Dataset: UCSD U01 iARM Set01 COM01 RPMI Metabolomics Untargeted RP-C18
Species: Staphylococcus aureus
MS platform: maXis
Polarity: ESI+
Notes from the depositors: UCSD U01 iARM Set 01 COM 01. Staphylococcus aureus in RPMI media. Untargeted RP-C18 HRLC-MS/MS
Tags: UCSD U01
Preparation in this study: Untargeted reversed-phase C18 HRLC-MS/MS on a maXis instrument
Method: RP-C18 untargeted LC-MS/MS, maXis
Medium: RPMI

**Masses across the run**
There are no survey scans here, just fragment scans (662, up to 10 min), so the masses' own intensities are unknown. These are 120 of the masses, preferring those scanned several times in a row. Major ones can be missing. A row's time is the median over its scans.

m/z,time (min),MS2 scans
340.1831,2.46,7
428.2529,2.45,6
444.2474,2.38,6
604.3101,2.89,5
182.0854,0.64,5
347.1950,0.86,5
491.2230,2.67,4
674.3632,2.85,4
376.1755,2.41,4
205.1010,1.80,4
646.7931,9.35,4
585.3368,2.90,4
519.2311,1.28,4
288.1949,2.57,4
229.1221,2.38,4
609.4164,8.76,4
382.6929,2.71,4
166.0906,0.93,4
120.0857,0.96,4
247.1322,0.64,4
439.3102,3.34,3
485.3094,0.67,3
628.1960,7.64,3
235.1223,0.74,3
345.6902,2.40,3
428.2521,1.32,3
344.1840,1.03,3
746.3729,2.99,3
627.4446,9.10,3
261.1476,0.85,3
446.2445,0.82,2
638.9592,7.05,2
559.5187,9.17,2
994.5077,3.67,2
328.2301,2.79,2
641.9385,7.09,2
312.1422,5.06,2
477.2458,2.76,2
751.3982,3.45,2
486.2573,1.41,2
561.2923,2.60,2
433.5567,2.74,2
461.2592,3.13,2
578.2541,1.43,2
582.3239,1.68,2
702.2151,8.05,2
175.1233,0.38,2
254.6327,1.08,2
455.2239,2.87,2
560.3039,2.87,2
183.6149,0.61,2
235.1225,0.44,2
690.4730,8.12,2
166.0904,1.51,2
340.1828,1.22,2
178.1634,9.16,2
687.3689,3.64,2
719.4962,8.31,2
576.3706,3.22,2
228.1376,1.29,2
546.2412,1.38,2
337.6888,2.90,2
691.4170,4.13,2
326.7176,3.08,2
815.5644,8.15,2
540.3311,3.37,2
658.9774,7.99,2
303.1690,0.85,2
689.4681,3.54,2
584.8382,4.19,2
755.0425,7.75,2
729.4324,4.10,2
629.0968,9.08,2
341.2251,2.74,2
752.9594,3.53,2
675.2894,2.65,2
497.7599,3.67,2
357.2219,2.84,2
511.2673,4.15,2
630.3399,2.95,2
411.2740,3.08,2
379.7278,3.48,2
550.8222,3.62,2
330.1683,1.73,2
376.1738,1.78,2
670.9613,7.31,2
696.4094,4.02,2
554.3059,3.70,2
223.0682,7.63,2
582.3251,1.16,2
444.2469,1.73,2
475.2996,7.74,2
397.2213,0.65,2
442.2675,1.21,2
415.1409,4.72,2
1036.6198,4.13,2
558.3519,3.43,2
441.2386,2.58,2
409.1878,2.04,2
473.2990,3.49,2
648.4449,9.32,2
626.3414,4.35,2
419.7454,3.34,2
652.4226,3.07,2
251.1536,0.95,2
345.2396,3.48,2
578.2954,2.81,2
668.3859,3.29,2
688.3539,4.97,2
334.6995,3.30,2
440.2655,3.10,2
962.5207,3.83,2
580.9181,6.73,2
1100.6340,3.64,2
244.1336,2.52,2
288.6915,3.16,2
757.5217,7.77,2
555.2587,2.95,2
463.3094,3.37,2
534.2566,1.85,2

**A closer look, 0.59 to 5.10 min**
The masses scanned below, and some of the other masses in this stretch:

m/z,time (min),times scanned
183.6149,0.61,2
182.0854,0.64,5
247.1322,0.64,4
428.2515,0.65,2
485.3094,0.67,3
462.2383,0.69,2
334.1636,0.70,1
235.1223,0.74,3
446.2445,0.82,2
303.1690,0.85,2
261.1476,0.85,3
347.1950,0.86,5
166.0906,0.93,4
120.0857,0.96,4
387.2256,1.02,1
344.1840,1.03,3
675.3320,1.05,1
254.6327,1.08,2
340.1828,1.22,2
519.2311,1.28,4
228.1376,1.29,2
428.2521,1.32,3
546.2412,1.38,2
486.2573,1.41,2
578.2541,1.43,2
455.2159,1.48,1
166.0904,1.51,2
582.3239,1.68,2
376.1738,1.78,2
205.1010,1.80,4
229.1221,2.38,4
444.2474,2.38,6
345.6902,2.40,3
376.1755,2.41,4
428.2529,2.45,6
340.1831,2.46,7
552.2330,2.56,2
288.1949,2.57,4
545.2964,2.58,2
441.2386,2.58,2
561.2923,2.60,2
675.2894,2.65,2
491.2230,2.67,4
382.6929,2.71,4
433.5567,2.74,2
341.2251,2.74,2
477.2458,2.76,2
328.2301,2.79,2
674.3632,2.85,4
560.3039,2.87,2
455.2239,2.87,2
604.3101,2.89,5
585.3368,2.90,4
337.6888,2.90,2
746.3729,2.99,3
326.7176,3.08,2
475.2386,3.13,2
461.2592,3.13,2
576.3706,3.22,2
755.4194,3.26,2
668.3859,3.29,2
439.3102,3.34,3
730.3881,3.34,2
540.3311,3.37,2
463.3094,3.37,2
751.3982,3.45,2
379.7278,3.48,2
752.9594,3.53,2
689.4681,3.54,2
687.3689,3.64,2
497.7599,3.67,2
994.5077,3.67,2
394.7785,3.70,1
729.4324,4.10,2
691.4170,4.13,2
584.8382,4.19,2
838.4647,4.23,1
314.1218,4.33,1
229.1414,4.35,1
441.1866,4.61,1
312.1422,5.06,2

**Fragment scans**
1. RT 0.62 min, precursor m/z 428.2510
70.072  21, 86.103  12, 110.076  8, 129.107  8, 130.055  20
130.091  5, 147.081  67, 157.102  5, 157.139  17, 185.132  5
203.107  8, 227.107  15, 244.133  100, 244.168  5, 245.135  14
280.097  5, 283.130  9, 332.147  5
Best ion formula, uncertain: C19H34N5O6+. The call may need more than this one scan.
Fragment ions: 283.130: C13H19N2O5+; 227.107: C15H15O2+; 203.107: C13H15O2+; 185.132: C14H17+; 157.102: C12H13+; 147.081: C10H11O+

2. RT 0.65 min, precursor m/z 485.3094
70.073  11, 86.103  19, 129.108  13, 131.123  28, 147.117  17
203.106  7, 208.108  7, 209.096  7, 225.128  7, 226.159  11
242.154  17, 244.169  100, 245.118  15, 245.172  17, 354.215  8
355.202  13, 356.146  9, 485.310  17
Likely formula C22H40N6O6 ([M+H]+, ion C22H41N6O6+).
Fragment ions: 485.310: C22H41N6O6+ (precursor); 244.169: C16H22NO+; 242.154: C16H20NO+; 226.159: C16H20N+; 225.128: C16H17O+; 209.096: C15H13O+; 208.108: C10H14N3O2+; 147.117: C11H15+

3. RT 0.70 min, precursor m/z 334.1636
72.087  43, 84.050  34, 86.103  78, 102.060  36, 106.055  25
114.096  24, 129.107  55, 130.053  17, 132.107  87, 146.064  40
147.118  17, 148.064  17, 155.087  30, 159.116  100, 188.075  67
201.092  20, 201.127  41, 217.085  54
Best ion formula, uncertain: C13H24N3O7+. The call may need more than this one scan. Much of the strong signal is not assigned to this ion.

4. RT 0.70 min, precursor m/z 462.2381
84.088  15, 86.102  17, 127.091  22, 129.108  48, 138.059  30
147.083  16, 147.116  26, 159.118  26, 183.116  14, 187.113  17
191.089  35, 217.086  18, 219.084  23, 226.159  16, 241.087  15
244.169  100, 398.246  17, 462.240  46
Best ion formula, uncertain: C19H36N5O6S+. The call may need more than this one scan.
Fragment ions: 462.240: C19H36N5O6S+ (precursor); 244.169: C16H22NO+; 226.159: C16H20N+; 217.086: C13H13O3+; 191.089: C12H15S+; 187.113: C13H15O+; 183.116: C14H15+; 159.118: C12H15+; 147.116: C11H15+; 138.059: C4H12NO2S+

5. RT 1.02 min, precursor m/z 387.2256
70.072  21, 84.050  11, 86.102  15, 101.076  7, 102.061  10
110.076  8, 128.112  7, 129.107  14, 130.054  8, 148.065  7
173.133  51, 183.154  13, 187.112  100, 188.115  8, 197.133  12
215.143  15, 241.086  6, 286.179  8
Best ion formula, uncertain: C17H31N4O6+. The call may need more than this one scan.
Fragment ions: 215.143: C15H19O+; 197.133: C15H17+; 187.112: C13H15O+; 173.133: C13H17+
Possible structures for C17H30N4O6 [M+H]+ (probability): CCC(C)C(NC(=O)C(N)CO)C(=O)N1CCCC1C(=O)NC(C)C(=O)O (in silico) 0.05; CC(C)CC(NC(=O)C(N)CO)C(=O)N1CCCC1C(=O)NC(C)C(=O)O (in silico) 0.05; none of these 0.90

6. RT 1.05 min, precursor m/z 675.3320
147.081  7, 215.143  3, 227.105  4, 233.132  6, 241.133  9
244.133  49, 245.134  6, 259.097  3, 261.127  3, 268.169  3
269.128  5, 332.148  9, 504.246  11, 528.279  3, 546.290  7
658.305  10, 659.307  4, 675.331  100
Precursor loses NH3 to 658.305, C5H7NO3 to 546.290. Formula candidates: C26H51N4O16+ 0.32; C31H51N2O14+ 0.21; C38H47N2O9+ 0.08.

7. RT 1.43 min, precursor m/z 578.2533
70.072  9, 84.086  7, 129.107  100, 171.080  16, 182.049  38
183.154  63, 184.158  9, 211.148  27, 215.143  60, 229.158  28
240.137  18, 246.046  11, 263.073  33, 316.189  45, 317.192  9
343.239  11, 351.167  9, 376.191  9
Likely formula C23H39N5O10S ([M+H]+, ion C23H40N5O10S+). Class: Polypeptides.
Fragment ions: 215.143: C15H19O+; 211.148: C16H19+; 171.080: C12H11O+

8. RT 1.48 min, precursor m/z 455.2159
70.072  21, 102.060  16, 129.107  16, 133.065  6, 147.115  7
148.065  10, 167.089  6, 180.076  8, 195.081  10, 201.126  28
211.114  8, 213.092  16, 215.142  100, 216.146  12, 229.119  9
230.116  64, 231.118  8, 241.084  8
Best ion formula, uncertain: C20H31N4O8+. The call may need more than this one scan.
Fragment ions: 229.119: C10H17N2O4+; 215.142: C15H19O+; 213.092: C14H13O2+; 211.114: C15H15O+; 195.081: C14H11O+; 180.076: C8H10N3O2+; 133.065: C9H9O+

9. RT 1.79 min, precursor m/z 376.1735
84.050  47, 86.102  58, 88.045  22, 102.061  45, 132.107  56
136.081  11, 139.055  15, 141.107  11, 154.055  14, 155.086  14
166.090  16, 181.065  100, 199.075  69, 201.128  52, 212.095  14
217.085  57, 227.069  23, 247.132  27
Precursor loses C5H7NO3 to 247.132.

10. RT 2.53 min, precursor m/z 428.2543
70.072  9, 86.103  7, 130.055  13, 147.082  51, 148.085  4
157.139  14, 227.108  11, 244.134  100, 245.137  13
Best ion formula, uncertain: C19H34N5O6+. Much of the strong signal is not assigned to this ion.

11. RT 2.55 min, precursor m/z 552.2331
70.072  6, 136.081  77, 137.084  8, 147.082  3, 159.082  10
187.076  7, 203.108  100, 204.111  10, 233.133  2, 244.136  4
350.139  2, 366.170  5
Likely formula C24H33N5O10 ([M+H]+, ion C24H34N5O10+). Class: Polypeptides. A better scan would help confirm this.
Fragment ions: 244.136: C15H18NO2+; 203.108: C13H15O2+; 187.076: C12H11O2+; 159.082: C11H11O+
Possible structures for C24H33N5O10 [M+H]+ (probability): CC(NC(=O)C(N)CC(=O)O)C(=O)NC(Cc1ccc(O)cc1)C(=O)N1CCCC1C(=O)NC(CO)C(=O)O 0.44; none of these 0.56

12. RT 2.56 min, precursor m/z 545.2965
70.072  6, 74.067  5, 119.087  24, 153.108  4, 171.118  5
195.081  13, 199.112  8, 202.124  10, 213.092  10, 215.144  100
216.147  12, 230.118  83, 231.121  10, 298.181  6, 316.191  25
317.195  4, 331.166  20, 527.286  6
Likely formula C23H40N6O9 ([M+H]+, ion C23H41N6O9+). Class: Carboxylic acids and derivatives. A better scan would help confirm this.
Fragment ions: 527.286: C23H39N6O8+ (H2O lost); 316.191: C19H26NO3+; 298.181: C19H24NO2+; 230.118: C14H16NO2+; 215.144: C15H19O+; 213.092: C14H13O2+; 202.124: C13H16NO+; 199.112: C14H15O+; 195.081: C14H11O+; 171.118: C13H15+; 119.087: C9H11+
Possible structures for C23H40N6O9 [M+H]+ (probability): CC(C)C(NC(=O)C1CCCN1C(=O)C(NC(=O)C(CCC(N)=O)NC(=O)C(N)C(C)O)C(C)O)C(=O)O (in silico) 0.19; none of these 0.81

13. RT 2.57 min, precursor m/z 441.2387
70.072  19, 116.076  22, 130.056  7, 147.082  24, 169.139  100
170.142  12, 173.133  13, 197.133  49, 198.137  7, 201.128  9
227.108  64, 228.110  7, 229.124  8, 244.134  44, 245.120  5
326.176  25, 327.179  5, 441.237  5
Best ion formula, uncertain: C20H33N4O7+. The call may need more than this one scan.
Fragment ions: 441.237: C20H33N4O7+ (precursor); 244.134: C15H18NO2+; 229.124: C15H17O2+; 227.108: C15H15O2+; 201.128: C14H17O+; 197.133: C15H17+; 173.133: C13H17+; 147.082: C10H11O+

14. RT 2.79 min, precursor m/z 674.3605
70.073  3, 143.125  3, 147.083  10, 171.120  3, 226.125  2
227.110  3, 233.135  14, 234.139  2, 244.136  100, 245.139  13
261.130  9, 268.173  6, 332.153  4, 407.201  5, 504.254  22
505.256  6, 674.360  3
Likely formula C32H47N7O9 ([M+H]+, ion C32H48N7O9+). A better scan would help confirm this.
Fragment ions: 233.135: C7H17N6O3+
Possible structures for C32H47N7O9 [M+H]+ (probability): CC(N)C(=O)NC(C(=O)N1CCCC1C(=O)NC(Cc1ccc(O)cc1)C(=O)N1CCCC1C(=O)NC(CCC(N)=O)C(=O)O)C(C)C 0.33; none of these 0.67

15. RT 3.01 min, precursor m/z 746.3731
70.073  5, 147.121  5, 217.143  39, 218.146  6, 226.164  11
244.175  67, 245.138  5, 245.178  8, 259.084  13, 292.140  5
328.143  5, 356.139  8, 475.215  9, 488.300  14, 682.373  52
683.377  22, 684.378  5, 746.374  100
Not annotated.

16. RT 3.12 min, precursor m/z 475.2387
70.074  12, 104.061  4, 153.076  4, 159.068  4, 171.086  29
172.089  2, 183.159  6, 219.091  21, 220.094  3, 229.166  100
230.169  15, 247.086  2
Not annotated.

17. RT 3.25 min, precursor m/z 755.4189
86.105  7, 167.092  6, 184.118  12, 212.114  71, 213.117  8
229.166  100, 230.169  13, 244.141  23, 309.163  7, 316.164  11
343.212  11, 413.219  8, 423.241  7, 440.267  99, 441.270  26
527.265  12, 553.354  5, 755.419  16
Not annotated.

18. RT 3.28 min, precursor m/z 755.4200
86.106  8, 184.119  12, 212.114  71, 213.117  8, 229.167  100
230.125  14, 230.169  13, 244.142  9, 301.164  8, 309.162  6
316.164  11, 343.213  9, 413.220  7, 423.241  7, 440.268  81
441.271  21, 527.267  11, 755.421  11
Unknown.

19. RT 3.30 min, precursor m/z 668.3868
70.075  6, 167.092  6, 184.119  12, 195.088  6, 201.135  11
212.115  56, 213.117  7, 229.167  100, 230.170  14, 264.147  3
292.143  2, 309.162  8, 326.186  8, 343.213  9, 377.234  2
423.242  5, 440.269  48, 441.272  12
Unassigned.

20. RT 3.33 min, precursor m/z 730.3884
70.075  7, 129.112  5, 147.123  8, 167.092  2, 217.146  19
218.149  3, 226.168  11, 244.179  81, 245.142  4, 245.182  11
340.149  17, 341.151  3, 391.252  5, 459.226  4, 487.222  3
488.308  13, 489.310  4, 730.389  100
Not annotated.

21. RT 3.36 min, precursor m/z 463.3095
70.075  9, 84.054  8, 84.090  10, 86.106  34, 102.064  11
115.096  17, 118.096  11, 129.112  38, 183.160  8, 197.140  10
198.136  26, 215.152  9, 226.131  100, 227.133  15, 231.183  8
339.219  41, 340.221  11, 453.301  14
Not annotated.

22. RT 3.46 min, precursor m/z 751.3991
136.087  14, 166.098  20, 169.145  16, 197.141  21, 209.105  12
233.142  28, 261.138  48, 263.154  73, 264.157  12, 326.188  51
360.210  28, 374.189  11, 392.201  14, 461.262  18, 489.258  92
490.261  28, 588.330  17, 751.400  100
No confident match or formula.

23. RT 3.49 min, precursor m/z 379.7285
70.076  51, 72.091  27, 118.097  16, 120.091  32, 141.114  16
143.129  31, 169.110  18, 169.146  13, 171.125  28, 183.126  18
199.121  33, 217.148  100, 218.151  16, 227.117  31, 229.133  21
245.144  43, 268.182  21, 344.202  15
No annotation.

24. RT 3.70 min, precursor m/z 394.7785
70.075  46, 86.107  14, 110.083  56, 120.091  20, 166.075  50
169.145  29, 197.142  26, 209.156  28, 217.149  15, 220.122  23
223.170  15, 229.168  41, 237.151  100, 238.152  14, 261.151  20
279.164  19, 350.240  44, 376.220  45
No annotation.

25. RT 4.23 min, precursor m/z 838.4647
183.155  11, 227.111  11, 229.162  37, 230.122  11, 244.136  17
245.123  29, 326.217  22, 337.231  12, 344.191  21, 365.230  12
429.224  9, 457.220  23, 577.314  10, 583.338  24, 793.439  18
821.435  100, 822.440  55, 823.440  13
Precursor loses NH3 to 821.435, CH3NO to 793.439.

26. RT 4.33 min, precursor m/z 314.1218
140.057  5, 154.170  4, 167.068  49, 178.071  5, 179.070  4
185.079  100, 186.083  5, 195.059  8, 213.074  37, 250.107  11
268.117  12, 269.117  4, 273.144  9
Precursor loses CH2O2 to 268.117, CH2O2 + H2O to 250.107, C5H7NO3 to 185.079.

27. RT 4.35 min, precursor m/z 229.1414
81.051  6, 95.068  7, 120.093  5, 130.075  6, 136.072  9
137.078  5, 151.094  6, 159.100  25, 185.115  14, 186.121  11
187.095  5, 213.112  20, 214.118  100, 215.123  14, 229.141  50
Unassigned.

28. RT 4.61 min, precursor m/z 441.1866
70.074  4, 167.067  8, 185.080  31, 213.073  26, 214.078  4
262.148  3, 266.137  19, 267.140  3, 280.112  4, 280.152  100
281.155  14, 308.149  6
No confident match or formula.

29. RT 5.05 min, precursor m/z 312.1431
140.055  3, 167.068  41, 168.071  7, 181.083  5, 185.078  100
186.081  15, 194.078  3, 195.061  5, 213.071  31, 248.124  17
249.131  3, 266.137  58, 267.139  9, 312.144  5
Precursor loses CH2O2 to 266.137, CH2O2 + H2O to 248.124. Formula candidates: C13H23NNaO6+ 0.15.

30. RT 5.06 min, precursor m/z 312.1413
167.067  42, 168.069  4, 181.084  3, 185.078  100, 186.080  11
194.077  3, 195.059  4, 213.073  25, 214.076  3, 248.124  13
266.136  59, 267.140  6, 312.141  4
Precursor loses CH2O2 to 266.136, CH2O2 + H2O to 248.124. Formula candidates: C10H22N3O8+ 0.21.

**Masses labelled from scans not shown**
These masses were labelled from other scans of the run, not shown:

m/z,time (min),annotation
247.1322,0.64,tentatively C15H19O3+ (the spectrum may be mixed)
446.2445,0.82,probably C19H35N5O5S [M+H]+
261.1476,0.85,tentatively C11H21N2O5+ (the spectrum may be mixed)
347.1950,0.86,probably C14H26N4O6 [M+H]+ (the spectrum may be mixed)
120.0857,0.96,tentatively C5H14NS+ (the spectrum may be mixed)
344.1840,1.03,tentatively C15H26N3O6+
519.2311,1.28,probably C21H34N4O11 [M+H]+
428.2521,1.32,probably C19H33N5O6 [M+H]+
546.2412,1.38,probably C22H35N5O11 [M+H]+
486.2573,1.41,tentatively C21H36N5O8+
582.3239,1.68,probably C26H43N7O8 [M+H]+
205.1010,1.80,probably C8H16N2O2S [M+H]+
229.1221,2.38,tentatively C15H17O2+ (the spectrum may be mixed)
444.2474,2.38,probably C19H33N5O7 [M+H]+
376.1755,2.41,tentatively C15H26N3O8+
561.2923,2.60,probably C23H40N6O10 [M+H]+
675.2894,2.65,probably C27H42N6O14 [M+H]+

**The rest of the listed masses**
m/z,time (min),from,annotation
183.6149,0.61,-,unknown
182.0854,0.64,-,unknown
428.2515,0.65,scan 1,tentatively C19H34N5O6+
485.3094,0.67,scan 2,probably C22H40N6O6 [M+H]+
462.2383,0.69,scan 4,tentatively C19H36N5O6S+
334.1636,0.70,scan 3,tentatively C13H24N3O7+ (the spectrum may be mixed)
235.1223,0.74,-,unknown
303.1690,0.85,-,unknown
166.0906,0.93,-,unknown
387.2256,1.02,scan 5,tentatively C17H31N4O6+
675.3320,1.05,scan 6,unknown
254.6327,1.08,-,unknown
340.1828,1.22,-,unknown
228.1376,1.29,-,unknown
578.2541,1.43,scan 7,probably C23H39N5O10S [M+H]+
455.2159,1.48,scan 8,tentatively C20H31N4O8+
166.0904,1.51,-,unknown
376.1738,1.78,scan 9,unknown
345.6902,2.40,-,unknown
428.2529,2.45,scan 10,tentatively C19H34N5O6+ (the spectrum may be mixed)
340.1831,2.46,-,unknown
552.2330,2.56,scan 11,probably C24H33N5O10 [M+H]+
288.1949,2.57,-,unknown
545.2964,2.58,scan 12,probably C23H40N6O9 [M+H]+
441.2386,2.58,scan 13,tentatively C20H33N4O7+
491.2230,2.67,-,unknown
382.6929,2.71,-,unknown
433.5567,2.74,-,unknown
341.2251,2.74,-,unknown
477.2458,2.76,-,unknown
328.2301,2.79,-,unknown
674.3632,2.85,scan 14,probably C32H47N7O9 [M+H]+
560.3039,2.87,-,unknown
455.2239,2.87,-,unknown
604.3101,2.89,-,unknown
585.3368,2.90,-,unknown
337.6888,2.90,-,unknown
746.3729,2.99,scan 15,unknown
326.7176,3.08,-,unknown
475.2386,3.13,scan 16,unknown
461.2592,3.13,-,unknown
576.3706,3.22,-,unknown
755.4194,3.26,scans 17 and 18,unknown
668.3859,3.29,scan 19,unknown
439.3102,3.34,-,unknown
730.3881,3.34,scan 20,unknown
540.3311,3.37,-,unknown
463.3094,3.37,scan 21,unknown
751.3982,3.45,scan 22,unknown
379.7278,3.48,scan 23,unknown
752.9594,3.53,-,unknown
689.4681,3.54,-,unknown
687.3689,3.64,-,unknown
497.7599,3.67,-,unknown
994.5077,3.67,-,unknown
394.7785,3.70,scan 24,unknown
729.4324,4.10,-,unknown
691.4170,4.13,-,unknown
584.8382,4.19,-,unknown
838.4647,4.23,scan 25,unknown
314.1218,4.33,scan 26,unknown
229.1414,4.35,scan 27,unknown
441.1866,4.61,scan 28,unknown
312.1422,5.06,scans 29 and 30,unknown